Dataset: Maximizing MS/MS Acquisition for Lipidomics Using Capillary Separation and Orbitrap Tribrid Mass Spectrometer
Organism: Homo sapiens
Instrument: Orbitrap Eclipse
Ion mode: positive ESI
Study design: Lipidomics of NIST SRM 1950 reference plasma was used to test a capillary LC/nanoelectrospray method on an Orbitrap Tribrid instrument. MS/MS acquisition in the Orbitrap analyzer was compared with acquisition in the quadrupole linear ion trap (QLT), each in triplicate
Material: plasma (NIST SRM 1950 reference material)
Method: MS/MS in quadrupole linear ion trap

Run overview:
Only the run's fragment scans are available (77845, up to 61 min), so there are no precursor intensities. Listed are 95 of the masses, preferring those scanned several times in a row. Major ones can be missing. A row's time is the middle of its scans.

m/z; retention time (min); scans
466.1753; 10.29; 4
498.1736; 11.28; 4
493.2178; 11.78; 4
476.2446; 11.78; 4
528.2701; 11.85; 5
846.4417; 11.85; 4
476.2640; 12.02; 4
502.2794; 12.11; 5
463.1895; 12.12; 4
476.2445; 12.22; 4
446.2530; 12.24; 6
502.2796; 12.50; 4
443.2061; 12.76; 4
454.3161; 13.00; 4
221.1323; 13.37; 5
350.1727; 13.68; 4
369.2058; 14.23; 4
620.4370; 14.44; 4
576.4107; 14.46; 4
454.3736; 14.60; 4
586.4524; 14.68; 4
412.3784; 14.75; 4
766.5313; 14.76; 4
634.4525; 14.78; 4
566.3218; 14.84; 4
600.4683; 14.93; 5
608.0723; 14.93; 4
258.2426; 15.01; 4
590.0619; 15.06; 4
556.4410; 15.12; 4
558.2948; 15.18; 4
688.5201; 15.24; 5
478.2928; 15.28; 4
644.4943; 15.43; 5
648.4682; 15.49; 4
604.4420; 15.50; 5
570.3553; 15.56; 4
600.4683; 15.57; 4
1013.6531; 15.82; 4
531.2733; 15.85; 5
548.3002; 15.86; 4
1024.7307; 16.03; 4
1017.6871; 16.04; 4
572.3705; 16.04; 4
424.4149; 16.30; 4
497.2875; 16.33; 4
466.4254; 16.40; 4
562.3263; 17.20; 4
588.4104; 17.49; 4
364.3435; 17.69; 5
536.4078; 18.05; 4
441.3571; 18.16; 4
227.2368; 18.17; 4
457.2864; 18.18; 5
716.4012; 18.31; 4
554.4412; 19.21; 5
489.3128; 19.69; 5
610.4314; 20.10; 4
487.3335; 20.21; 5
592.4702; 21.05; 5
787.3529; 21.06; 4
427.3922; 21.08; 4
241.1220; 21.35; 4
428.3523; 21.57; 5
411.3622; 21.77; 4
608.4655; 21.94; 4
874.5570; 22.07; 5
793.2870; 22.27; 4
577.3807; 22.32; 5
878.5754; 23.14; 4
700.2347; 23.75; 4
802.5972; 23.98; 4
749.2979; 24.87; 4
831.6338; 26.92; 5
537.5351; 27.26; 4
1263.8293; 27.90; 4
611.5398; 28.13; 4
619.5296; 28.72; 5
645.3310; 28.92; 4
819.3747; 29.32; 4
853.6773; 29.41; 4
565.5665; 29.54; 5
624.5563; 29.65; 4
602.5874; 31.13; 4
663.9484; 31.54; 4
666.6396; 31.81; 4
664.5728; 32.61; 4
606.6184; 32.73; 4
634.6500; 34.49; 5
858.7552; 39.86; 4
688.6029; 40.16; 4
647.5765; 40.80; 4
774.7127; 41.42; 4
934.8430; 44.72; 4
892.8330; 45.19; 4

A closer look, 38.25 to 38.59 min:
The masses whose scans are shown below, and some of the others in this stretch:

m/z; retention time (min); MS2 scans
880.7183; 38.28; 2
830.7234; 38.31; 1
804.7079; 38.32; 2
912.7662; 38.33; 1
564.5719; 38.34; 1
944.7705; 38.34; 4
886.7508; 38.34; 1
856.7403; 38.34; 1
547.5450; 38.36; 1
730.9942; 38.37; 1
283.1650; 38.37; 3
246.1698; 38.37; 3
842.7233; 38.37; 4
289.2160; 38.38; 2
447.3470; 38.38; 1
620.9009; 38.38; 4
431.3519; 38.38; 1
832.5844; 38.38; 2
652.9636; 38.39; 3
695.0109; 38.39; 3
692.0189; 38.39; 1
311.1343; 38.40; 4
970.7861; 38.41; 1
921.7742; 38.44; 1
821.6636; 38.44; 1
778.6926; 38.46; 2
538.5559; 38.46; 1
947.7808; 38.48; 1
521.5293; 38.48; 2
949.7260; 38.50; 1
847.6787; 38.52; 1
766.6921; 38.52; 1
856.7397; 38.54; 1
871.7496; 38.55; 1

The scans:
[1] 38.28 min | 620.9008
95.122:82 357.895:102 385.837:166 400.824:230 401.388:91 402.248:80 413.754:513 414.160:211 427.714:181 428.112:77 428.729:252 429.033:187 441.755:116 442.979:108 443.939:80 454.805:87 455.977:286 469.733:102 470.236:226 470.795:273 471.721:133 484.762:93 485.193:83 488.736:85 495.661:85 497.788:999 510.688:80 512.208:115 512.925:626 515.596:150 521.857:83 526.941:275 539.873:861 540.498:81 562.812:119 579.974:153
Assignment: Reads as inorganic or metal-containing ion. Confidence 0.65.

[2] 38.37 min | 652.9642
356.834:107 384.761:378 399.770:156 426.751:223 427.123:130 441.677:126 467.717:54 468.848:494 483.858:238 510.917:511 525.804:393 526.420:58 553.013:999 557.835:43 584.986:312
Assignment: Reads as inorganic or metal-containing ion. Confidence 0.65.

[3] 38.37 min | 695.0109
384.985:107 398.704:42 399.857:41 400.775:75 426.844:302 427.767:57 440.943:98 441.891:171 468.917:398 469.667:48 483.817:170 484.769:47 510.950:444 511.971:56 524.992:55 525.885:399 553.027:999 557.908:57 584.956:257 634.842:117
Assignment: Reads as inorganic or metal-containing ion. Confidence 0.65.

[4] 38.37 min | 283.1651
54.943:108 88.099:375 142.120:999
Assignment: Ion formula probably C14H23N2O4+. This scan alone may not settle the call. Much of the strong signal is not assigned to this ion.

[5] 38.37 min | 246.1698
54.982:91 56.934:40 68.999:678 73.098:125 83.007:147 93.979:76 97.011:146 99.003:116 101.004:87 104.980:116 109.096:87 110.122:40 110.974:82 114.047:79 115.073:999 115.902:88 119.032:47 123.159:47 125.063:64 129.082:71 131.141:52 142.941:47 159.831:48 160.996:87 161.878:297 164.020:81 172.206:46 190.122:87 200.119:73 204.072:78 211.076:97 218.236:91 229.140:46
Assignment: Ion formula probably C12H24NO4+. Much of the strong signal is not assigned to this ion.

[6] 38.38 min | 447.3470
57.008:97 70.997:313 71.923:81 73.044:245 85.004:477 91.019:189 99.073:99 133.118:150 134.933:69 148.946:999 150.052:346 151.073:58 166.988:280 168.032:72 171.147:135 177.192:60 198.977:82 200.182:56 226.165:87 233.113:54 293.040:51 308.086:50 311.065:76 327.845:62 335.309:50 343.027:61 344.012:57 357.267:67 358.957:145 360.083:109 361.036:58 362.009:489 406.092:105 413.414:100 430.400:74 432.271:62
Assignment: Ion formula probably C28H47O4+. Much of the strong signal is not assigned to this ion.

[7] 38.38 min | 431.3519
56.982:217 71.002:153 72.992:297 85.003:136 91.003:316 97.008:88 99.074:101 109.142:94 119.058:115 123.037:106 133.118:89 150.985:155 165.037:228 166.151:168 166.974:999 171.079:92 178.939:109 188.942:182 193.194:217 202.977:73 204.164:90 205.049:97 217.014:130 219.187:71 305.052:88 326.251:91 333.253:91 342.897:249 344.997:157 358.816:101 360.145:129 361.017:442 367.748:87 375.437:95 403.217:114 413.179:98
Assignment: Ion formula probably C28H47O3+. Much of the strong signal is not assigned to this ion.

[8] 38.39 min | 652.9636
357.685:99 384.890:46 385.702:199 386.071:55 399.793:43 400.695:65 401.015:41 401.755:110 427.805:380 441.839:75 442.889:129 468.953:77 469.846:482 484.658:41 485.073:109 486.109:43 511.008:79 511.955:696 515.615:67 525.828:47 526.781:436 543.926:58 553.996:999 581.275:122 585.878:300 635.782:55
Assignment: Reads as inorganic or metal-containing ion. Confidence 0.65.

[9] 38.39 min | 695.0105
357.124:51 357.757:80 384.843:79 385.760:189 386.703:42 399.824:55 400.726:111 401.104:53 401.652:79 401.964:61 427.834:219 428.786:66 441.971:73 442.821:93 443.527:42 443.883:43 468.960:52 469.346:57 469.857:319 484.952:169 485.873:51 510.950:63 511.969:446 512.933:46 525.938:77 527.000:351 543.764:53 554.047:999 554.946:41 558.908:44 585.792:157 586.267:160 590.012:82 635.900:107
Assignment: Reads as inorganic or metal-containing ion. Confidence 0.65.

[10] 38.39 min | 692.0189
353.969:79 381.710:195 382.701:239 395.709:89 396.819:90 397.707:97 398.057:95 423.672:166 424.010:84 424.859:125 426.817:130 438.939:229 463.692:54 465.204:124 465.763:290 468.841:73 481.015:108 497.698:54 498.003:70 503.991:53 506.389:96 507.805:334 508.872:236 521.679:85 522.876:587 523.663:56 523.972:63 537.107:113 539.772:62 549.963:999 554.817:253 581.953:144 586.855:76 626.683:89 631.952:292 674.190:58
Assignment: Reads as inorganic or metal-containing ion. Confidence 0.65.

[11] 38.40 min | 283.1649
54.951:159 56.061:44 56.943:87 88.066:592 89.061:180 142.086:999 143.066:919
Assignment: Ion formula probably C14H23N2O4+. This scan alone may not settle the call. Much of the strong signal is not assigned to this ion.

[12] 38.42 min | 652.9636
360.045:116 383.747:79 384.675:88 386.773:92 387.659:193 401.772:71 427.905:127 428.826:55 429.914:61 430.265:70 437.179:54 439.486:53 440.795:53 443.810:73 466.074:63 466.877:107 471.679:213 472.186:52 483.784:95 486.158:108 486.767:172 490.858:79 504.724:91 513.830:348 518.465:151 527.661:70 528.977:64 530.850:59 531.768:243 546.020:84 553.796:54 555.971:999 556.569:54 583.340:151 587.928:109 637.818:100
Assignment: Reads as inorganic or metal-containing ion. Confidence 0.65.

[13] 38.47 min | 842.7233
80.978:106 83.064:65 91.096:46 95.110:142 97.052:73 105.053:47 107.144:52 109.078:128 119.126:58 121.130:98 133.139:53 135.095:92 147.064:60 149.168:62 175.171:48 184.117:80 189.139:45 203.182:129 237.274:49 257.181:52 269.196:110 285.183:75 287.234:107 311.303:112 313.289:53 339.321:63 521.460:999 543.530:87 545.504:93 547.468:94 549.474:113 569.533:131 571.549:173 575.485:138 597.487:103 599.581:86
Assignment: Ion formula C53H96NO6+; adduct and structure open.

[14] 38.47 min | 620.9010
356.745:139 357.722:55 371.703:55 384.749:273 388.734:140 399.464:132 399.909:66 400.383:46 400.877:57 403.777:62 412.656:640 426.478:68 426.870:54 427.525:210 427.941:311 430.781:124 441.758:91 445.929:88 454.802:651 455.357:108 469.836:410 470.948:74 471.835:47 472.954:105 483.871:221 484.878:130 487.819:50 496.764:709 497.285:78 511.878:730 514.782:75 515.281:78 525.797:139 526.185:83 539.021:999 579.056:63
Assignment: Reads as inorganic or metal-containing ion. Confidence 0.65.

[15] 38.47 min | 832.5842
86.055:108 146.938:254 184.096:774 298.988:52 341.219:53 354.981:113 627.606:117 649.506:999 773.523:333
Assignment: Tentatively the lipid PC 40:7 (C48H82NO8P, [M+H]+). This scan alone may not settle the call. Confidence 0.69.
Fragment ions:
- 649.506 = C42H67NO4+•
- 627.606 = C43H79O2+
- 184.096 = C9H14NO3+

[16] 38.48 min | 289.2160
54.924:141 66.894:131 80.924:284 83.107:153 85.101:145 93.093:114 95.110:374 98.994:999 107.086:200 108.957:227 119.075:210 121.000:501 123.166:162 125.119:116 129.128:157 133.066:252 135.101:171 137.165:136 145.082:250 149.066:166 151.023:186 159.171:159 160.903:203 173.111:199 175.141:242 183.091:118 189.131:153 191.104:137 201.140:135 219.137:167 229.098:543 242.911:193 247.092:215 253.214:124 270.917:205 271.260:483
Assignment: Ion formula probably C19H29O2+. Much of the strong signal is not assigned to this ion.

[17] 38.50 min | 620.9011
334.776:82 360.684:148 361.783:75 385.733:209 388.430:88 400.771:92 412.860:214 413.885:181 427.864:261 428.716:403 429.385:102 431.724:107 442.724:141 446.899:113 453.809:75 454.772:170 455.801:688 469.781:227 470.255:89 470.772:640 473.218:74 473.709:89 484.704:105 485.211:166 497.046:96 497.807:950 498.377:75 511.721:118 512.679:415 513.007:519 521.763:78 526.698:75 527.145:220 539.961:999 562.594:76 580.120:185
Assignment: Reads as inorganic or metal-containing ion. Confidence 0.65.

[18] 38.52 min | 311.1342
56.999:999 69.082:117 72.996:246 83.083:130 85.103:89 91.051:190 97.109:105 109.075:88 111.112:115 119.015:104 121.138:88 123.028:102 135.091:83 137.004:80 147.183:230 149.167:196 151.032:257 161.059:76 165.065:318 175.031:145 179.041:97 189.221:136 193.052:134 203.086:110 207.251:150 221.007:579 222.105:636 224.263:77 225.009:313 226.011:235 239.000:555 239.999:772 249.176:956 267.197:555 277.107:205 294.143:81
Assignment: Reads as siloxane background ion. This scan alone may not settle the call. Confidence 0.93.

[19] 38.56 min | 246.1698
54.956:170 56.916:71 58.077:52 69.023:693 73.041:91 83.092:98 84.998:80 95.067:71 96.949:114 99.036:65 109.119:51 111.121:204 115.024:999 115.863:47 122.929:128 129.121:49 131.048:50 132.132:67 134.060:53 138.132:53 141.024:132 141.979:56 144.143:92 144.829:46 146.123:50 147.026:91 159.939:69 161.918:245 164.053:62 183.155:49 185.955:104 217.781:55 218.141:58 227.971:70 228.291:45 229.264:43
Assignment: Ion formula probably C12H24NO4+. Much of the strong signal is not assigned to this ion.

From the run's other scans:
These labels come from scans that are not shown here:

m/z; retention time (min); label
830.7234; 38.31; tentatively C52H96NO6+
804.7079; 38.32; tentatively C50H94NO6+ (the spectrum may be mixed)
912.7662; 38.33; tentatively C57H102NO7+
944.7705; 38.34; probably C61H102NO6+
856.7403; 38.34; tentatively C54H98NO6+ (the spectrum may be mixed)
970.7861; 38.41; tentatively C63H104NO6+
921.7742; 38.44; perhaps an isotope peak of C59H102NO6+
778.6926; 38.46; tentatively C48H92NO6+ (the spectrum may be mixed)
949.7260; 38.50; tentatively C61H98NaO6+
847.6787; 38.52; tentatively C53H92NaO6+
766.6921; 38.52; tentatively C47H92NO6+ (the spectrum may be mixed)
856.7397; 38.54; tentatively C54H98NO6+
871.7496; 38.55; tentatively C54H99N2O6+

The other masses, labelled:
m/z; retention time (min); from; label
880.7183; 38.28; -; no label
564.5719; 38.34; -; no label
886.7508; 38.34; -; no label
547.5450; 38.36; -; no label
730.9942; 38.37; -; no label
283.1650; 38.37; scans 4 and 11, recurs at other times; tentatively C14H23N2O4+ (the spectrum may be mixed) (perhaps background, or a peak's tail)
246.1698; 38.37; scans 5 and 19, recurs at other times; tentatively C12H24NO4+ (the spectrum may be mixed) (perhaps background, or a peak's tail)
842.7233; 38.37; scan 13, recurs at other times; probably C53H96NO6+ (perhaps background, or a peak's tail)
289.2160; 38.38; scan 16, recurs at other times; tentatively C19H29O2+ (the spectrum may be mixed) (perhaps background, or a peak's tail)
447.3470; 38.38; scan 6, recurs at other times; tentatively C28H47O4+ (the spectrum may be mixed) (perhaps background, or a peak's tail)
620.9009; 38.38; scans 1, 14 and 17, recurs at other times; probably an inorganic or metal-containing ion (perhaps background, or a peak's tail)
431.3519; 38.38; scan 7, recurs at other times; tentatively C28H47O3+ (the spectrum may be mixed) (perhaps background, or a peak's tail)
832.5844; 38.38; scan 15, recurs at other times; tentatively PC 40:7, C48H82NO8P [M+H]+ (perhaps background, or a peak's tail)
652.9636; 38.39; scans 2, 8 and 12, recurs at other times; probably an inorganic or metal-containing ion (perhaps background, or a peak's tail)
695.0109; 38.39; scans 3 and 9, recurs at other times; probably an inorganic or metal-containing ion (perhaps background, or a peak's tail)
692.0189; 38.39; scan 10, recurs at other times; probably an inorganic or metal-containing ion (perhaps background, or a peak's tail)
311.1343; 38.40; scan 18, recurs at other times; probably a siloxane background ion (perhaps background, or a peak's tail)
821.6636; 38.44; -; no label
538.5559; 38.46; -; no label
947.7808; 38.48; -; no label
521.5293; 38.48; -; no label